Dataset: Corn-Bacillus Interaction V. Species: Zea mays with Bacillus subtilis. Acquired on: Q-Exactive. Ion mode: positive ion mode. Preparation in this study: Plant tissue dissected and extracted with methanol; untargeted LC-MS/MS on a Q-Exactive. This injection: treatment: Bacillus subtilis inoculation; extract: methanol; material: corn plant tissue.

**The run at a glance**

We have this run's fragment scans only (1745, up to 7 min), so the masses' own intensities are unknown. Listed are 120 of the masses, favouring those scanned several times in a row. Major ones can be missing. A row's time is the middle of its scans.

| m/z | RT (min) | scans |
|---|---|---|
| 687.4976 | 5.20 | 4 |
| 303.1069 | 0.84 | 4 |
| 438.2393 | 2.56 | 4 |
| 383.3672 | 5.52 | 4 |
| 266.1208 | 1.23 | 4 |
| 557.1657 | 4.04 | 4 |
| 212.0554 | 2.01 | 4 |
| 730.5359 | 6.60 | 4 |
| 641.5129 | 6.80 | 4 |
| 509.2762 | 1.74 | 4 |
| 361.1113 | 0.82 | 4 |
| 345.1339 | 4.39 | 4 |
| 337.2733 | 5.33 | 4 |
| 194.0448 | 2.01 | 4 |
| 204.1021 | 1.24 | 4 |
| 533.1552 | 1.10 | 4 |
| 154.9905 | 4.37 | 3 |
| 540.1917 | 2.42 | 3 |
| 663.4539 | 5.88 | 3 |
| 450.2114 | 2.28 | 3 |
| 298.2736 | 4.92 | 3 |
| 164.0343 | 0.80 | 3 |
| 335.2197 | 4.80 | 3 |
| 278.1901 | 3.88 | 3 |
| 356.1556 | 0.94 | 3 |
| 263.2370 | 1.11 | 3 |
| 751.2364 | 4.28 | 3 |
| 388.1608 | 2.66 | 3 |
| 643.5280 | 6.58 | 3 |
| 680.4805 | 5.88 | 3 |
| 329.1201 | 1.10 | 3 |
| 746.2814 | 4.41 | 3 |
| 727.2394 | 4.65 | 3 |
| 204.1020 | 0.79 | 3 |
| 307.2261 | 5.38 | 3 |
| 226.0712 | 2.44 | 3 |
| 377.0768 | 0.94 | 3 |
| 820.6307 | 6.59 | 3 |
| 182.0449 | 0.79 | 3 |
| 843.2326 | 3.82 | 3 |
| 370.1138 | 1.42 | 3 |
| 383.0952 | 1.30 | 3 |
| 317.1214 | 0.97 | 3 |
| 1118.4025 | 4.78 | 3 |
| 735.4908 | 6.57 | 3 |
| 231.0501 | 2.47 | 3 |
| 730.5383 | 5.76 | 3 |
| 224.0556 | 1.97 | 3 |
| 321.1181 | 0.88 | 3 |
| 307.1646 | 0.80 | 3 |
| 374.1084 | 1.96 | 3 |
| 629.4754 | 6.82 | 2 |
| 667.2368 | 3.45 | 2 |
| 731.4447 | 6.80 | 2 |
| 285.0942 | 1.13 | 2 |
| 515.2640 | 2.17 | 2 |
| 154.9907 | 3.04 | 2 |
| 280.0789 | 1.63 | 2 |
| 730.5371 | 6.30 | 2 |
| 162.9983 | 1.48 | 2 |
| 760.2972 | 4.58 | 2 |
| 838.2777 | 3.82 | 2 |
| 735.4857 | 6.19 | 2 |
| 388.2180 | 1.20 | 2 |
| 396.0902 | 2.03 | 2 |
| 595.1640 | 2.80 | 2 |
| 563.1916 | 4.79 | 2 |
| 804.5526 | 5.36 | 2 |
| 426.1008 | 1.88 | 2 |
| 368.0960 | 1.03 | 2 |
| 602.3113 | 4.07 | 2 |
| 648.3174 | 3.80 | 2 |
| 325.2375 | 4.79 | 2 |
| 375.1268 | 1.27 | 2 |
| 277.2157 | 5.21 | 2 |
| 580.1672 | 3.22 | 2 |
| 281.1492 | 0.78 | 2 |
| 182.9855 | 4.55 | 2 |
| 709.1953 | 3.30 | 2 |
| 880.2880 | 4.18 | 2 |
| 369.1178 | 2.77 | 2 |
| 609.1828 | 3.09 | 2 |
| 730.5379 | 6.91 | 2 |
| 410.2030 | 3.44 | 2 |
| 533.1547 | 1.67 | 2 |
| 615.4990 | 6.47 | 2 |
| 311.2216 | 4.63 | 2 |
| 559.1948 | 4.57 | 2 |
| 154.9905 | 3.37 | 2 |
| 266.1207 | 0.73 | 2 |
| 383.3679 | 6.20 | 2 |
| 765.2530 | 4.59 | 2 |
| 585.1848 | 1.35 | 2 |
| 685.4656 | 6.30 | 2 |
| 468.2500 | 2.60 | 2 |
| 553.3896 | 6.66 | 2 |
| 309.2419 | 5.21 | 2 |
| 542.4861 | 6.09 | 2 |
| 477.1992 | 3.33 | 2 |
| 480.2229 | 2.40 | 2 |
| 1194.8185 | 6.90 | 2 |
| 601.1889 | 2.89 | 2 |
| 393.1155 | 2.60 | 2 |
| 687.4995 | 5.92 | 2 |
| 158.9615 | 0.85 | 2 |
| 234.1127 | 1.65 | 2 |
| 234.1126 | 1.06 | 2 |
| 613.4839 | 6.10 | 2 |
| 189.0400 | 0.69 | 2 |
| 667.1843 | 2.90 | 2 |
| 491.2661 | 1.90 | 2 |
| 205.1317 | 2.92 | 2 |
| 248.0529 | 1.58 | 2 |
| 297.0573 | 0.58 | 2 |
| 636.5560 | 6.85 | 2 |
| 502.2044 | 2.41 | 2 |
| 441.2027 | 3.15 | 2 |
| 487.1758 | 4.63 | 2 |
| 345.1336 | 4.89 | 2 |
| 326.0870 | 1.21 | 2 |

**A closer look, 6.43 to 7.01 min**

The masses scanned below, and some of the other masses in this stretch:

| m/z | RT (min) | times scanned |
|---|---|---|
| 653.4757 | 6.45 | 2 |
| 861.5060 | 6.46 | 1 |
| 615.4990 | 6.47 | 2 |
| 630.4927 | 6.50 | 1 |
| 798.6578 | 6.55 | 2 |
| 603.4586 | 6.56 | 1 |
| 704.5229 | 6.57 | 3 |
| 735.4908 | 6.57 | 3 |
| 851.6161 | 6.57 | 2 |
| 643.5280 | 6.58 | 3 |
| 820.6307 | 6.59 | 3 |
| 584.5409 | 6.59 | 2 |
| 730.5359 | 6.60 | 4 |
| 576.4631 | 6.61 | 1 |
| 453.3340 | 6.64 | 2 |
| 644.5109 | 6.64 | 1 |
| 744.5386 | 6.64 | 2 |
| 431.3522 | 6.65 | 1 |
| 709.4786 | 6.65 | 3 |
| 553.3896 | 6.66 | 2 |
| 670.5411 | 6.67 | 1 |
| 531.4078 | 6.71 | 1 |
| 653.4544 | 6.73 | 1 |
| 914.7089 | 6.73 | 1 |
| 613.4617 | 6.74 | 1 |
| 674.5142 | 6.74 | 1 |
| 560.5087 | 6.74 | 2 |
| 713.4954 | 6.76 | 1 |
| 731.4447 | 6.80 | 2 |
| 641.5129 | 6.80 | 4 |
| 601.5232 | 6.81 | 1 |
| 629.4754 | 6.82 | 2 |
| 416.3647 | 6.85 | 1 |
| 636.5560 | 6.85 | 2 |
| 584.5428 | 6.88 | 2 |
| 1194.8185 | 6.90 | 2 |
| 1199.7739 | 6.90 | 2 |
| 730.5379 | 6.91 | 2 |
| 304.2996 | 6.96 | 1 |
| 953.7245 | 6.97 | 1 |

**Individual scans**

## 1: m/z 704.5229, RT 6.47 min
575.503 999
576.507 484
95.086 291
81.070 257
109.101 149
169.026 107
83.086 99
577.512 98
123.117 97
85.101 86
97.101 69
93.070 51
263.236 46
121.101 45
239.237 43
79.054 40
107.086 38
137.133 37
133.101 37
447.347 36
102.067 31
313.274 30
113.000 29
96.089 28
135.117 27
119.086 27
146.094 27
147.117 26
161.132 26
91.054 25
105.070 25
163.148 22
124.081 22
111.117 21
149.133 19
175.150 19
Likely formula C38H71O8P ([M+NH4]+, ion C38H75NO8P+). Likely class: Glycerophospholipids.
Assigned peaks:
575.503: C37H67O4+
263.236: C18H31O+
239.237: C16H31O+
169.026: C4H10O5P+
123.117: C9H15+
121.101: C9H13+
109.101: C8H13+
97.101: C7H13+
95.086: C7H11+
93.070: C7H9+
85.101: C6H13+
83.086: C6H11+
81.070: C6H9+

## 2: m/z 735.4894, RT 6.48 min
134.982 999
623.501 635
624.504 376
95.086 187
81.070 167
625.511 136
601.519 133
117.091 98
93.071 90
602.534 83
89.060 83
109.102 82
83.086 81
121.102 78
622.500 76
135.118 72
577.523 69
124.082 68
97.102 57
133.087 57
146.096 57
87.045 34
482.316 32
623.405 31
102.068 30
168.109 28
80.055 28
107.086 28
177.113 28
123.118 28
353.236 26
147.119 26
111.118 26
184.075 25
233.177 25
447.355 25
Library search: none. No confident formula. By mass alone: 117.091 C6H13O2+, 95.086 C7H11+, 89.060 C4H9O2+, 81.070 C6H9+.

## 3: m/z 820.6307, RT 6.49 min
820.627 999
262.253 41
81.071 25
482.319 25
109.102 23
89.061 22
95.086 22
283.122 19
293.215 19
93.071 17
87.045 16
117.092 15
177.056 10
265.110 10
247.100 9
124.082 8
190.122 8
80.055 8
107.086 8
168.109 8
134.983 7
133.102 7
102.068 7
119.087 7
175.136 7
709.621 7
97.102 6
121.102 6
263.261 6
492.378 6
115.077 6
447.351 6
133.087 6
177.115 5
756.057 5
Ion formula probably C46H87NNaO9+.
Assigned peaks:
820.627: precursor
447.351: C31H45NO+•
265.110: C17H15NO2+•
262.253: C18H32N+
247.100: C17H13NO+•
190.122: C12H16NO+
175.136: C12H17N+•
117.092: C6H13O2+
107.086: C8H11+
97.102: C7H13+
95.086: C7H11+
93.071: C7H9+
87.045: C4H7O2+
81.071: C6H9+

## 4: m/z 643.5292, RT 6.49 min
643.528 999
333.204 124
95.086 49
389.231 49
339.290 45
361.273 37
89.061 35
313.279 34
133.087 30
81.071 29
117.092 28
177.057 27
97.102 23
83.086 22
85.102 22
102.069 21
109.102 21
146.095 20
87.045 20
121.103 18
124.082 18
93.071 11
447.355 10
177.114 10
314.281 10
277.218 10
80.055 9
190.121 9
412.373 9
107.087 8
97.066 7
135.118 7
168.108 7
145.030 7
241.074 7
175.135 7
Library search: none. No confident formula. By mass alone: 95.086 C7H11+, 93.071 C7H9+, 87.045 C4H7O2+.

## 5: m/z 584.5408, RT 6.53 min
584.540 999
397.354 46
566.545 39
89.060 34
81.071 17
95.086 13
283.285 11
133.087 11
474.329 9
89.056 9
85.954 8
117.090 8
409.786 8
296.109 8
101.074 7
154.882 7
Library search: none. No confident formula. By mass alone: 95.086 C7H11+, 89.060 C4H9O2+, 81.071 C6H9+. Possible markers: 89.060 (polyethylene glycol unit).

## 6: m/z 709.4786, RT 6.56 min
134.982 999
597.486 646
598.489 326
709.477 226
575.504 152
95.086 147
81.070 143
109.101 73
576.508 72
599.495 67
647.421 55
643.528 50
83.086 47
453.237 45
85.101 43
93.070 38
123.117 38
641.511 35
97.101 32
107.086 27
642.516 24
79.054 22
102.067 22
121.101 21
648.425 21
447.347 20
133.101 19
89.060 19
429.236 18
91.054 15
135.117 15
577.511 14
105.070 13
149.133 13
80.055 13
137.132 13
Likely formula C38H71O8P ([M+Na]+, ion C38H71NaO8P+).
Assigned peaks:
709.477: precursor
453.237: C22H39NaO6P+
134.982: CH5NaO4P+
109.101: C8H13+
95.086: C7H11+
85.101: C6H13+
83.086: C6H11+
81.070: C6H9+
Possible structures for C38H71O8P [M+Na]+ (probability):
0.21 CCCCCC=CCC=CCCCCCCCC(=O)OC(COC(=O)CCCCCCCCCCCCCCC)COP(=O)(O)OC
0.04 CCCC=CCC=CCCCCCCCC(=O)OC(COC(=O)CCCCCCCCCCCCCCCCC)COP(=O)(O)OC
0.03 CCCCCC=CCC=CCCCCCCCCCC(=O)OC(COC(=O)CCCCCCCCCCCCC)COP(=O)(O)OC
0.03 CCCCCCC=CCC=CCCCCCCCC(=O)OC(COC(=O)CCCCCCCCCCCCCC)COP(=O)(O)OC
0.69 other

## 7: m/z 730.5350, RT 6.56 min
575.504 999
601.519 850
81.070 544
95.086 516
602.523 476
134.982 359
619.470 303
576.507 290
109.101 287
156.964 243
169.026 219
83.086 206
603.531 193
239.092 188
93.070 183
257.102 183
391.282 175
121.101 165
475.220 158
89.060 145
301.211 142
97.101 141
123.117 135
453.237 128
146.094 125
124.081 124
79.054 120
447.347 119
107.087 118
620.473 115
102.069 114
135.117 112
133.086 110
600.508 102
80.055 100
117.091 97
Likely formula C40H76NO8P ([M+H]+, ion C40H77NO8P+). A better scan would help confirm this.
Assigned peaks:
619.470: C34H68O7P+ loss of C6H9NO
601.519: C39H69O4+
575.504: C37H67O4+ loss of C3H10NO4P
447.347: C28H47O4+
239.092: C12H15O5+
169.026: C4H10O5P+
135.117: C10H15+
123.117: C9H15+
121.101: C9H13+
117.091: C6H13O2+
109.101: C8H13+
97.101: C7H13+
95.086: C7H11+
93.070: C7H9+
83.086: C6H11+
81.070: C6H9+
79.054: C6H7+

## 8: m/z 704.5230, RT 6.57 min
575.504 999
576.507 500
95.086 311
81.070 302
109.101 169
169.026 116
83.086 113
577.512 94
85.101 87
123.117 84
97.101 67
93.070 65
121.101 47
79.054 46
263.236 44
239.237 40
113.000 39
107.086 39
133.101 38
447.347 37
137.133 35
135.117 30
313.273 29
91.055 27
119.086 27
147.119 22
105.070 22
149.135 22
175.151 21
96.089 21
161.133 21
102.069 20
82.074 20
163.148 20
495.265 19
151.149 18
Likely formula C38H71O8P ([M+NH4]+, ion C38H75NO8P+).
Assigned peaks:
575.504: C37H67O4+
263.236: C18H31O+
239.237: C16H31O+
169.026: C4H10O5P+
123.117: C9H15+
121.101: C9H13+
109.101: C8H13+
97.101: C7H13+
95.086: C7H11+
93.070: C7H9+
85.101: C6H13+
83.086: C6H11+
81.070: C6H9+
79.054: C6H7+

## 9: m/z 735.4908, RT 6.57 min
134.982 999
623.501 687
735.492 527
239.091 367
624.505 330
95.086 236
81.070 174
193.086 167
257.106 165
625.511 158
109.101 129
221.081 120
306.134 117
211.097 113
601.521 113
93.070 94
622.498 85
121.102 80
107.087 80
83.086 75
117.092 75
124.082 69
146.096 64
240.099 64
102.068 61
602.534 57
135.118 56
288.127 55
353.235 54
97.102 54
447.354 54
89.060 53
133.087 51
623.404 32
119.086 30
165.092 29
Ion formula probably C40H73NaO8P+. Another ion of the same compound would help confirm this.
Assigned peaks:
735.492: precursor
601.521: C39H69O4+ loss of CH4NaO4P
239.091: C12H15O5+
221.081: C12H13O4+
211.097: C11H15O4+
193.086: C11H13O3+
134.982: CH5NaO4P+
109.101: C8H13+
97.102: C7H13+
95.086: C7H11+
93.070: C7H9+
83.086: C6H11+
81.070: C6H9+

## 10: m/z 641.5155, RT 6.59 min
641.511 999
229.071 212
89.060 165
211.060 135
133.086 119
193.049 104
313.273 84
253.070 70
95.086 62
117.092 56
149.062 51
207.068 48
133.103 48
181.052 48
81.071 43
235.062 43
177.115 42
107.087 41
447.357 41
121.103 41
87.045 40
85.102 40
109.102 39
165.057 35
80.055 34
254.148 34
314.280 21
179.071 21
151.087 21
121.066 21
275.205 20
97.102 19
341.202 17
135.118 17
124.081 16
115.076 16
Ion formula probably C39H70NaO5+. A better scan would help confirm this.
Assigned peaks:
641.511: precursor
313.273: C19H37O3+
211.060: C10H11O5+
193.049: C10H9O4+
115.076: C6H11O2+
109.102: C8H13+
107.087: C8H11+
97.102: C7H13+
95.086: C7H11+
87.045: C4H7O2+
85.102: C6H13+
81.071: C6H9+

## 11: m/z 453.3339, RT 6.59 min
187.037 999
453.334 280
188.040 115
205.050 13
Ion formula probably C28H46NaO3+.
Assigned peaks:
453.334: precursor
187.037: C9H8NaO3+
Possible structures for C28H46O3 [M+Na]+ (probability):
0.11 Cc1c(O)cc2c(c1C=O)OC(C)(CCCC(C)CCCC(C)CCCC(C)C)CC2
0.10 Cc1cc(O)c(C=O)c2c1OC(C)(CCCC(C)CCCC(C)CCCC(C)C)CC2
0.06 CC(=O)c1c(O)ccc2c1OC(C)(CCCC(C)CCCC(C)CCCC(C)C)CC2
0.04 CC(=O)c1cc2c(cc1O)OC(C)(CCCC(C)CCCC(C)CCCC(C)C)CC2
0.69 other

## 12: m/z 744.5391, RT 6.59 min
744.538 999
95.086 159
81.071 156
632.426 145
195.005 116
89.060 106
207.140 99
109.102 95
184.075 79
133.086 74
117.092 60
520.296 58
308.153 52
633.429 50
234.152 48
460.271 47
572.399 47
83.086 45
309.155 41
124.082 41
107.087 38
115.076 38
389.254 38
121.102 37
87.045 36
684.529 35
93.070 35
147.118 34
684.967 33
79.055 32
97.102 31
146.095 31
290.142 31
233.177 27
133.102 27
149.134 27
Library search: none. No confident formula. By mass alone: 133.102 C10H13+, 133.086 C6H13O3+, 121.102 C9H13+, 117.092 C6H13O2+, 97.102 C7H13+, 93.070 C7H9+, 89.060 C4H9O2+, 87.045 C4H7O2+, 83.086 C6H11+. Possible markers: 133.086 (polyethylene glycol unit), 89.060 (polyethylene glycol unit).

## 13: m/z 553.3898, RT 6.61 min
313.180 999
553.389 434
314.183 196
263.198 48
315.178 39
Likely formula C30H58O5S ([M+Na]+, ion C30H58NaO5S+).
Assigned peaks:
553.389: precursor
313.180: C15H30NaO3S+
263.198: C15H28NaO2+
Possible structures for C30H58O5S [M+Na]+ (probability):
0.37 Didodecyl 3,3'-sulphinylbispropionate, CCCCCCCCCCCCOC(=O)CC[S+]([O-])CCC(=O)OCCCCCCCCCCCC
0.63 other

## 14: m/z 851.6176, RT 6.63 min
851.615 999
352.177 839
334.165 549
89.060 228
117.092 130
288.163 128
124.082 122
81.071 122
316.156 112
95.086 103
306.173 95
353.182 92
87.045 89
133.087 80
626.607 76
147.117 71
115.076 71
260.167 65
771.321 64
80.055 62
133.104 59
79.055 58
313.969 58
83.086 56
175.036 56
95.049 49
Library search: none. No confident formula. By mass alone: 147.117 C11H15+, 117.092 C6H13O2+, 115.076 C6H11O2+, 95.086 C7H11+, 89.060 C4H9O2+, 87.045 C4H7O2+, 83.086 C6H11+, 81.071 C6H9+. Possible markers: 89.060 (polyethylene glycol unit).

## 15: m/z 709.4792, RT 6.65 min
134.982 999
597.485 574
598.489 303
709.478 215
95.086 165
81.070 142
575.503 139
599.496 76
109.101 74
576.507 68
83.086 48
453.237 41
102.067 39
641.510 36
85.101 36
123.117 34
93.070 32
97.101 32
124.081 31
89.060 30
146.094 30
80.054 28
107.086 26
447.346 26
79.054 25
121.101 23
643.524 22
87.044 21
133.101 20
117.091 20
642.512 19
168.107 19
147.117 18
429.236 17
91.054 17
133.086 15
Likely formula C38H71O8P ([M+Na]+, ion C38H71NaO8P+). Likely class: Glycerophospholipids.
Assigned peaks:
709.478: precursor
453.237: C22H39NaO6P+
134.982: CH5NaO4P+
109.101: C8H13+
95.086: C7H11+
83.086: C6H11+
81.070: C6H9+
Possible structures for C38H71O8P [M+Na]+ (probability):
0.21 CCCCCC=CCC=CCCCCCCCC(=O)OC(COC(=O)CCCCCCCCCCCCCCC)COP(=O)(O)OC
0.04 CCCC=CCC=CCCCCCCCC(=O)OC(COC(=O)CCCCCCCCCCCCCCCCC)COP(=O)(O)OC
0.03 CCCCCC=CCC=CCCCCCCCCCC(=O)OC(COC(=O)CCCCCCCCCCCCC)COP(=O)(O)OC
0.03 CCCCCCC=CCC=CCCCCCCCC(=O)OC(COC(=O)CCCCCCCCCCCCCC)COP(=O)(O)OC
0.69 other

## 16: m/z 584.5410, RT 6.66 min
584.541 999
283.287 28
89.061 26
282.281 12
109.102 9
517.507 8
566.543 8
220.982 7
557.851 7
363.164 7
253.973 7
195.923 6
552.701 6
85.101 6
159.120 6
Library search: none. No confident formula. By mass alone: 109.102 C8H13+, 85.101 C6H13+.

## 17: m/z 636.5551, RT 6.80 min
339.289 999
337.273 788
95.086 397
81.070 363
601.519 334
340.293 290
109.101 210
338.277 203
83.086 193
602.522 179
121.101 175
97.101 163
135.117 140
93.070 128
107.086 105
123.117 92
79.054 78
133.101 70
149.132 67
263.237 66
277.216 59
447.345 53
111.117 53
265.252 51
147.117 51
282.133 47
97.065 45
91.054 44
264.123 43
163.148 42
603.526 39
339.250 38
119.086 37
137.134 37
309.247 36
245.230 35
diacylglycerol; DG 18:1_18:2; C39H70O5; [M+NH4]+.
Assigned peaks:
601.519: C39H69O4+ loss of H2O + NH3
339.289: C21H39O3+
337.273: C21H37O3+
277.216: C18H29O2+
265.252: C18H33O+
263.237: C18H31O+
163.148: C12H19+
149.132: C11H17+
147.117: C11H15+
135.117: C10H15+
133.101: C10H13+
123.117: C9H15+
121.101: C9H13+
111.117: C8H15+
109.101: C8H13+
107.086: C8H11+
97.101: C7H13+
97.065: C6H9O+
95.086: C7H11+
93.070: C7H9+
91.054: C7H7+
83.086: C6H11+
81.070: C6H9+
79.054: C6H7+

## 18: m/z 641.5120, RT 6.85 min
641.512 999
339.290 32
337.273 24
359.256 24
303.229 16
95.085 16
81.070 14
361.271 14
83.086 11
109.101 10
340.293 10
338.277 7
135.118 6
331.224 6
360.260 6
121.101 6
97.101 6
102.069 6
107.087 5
Elutes with scan 17, and together they fit one molecule, C39H70O5, as [M+NH4]+ there and [M+Na]+ here. So this ion is probably C39H70NaO5+.
Assigned peaks:
641.512: precursor
361.271: C21H38NaO3+
359.256: C21H36NaO3+
339.290: C21H39O3+
337.273: C21H37O3+
331.224: C19H32NaO3+
303.229: C18H32NaO2+
121.101: C9H13+
109.101: C8H13+
97.101: C7H13+
95.085: C7H11+
83.086: C6H11+
81.070: C6H9+

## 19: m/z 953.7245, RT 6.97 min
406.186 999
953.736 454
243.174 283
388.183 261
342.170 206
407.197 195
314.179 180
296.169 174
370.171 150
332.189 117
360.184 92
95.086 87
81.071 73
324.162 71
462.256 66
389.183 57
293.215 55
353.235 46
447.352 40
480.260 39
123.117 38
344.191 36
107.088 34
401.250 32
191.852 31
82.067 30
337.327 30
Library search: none. No confident formula. By mass alone: 95.086 C7H11+, 81.071 C6H9+.

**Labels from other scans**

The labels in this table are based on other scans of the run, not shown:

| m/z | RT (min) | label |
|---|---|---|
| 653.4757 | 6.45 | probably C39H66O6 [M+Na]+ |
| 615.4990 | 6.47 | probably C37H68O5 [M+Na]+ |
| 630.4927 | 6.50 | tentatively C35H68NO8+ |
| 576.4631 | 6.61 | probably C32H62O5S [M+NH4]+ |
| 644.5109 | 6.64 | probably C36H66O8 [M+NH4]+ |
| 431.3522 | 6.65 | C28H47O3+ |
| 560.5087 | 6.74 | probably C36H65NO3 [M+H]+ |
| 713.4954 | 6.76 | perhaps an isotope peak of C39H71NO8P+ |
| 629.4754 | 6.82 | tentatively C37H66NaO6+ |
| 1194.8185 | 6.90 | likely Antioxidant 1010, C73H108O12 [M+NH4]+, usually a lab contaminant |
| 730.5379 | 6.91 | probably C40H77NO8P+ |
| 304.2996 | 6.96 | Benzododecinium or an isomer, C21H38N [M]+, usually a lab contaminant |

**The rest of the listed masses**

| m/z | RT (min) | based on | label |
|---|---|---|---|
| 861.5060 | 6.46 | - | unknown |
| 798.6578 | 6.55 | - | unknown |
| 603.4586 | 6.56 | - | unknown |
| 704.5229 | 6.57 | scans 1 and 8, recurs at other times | probably C38H71O8P [M+NH4]+ (perhaps background, or a peak's tail) |
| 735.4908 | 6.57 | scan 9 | tentatively C40H73NaO8P+ |
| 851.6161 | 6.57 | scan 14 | unknown |
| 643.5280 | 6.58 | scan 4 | unknown |
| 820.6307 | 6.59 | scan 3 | tentatively C46H87NNaO9+ |
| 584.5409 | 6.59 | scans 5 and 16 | unknown |
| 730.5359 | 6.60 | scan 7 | probably C40H76NO8P [M+H]+ |
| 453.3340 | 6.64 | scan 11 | tentatively C28H46NaO3+ |
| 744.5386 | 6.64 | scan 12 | unknown |
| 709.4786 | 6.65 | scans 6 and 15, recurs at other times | probably C38H71O8P [M+Na]+ (perhaps background, or a peak's tail) |
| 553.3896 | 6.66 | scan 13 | probably C30H58O5S [M+Na]+ |
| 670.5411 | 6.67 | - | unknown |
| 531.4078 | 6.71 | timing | probably [M+H]+ of the molecule that gives 553.3896 (C30H58O5S) |
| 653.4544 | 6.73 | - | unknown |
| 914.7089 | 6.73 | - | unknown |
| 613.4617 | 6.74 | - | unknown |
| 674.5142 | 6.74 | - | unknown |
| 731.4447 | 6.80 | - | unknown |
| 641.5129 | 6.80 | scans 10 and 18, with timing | probably [M+Na]+ of the molecule that gives 636.5560 (DG 18:1_18:2) |
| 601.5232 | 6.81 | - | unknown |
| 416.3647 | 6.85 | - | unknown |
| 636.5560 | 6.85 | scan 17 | DG 18:1_18:2, C39H70O5 [M+NH4]+ |
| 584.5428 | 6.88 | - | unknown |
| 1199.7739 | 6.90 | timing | probably [M+Na]+ of the molecule that gives 1194.8185 (likely Antioxidant 1010), usually a lab contaminant |
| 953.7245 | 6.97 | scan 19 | unknown |

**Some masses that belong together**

- At 6.66 min, 2 masses probably come from one molecule, C30H58O5S: 553.3896 [M+Na]+ and 531.4078 [M+H]+.
- At 6.85 min, 2 masses probably come from one molecule, DG 18:1_18:2 (C39H70O5): 636.5560 [M+NH4]+ and 641.5129 [M+Na]+.
- At 6.90 min, 2 masses probably come from one molecule, likely Antioxidant 1010 (C73H108O12), usually a lab contaminant: 1194.8185 [M+NH4]+ and 1199.7739 [M+Na]+.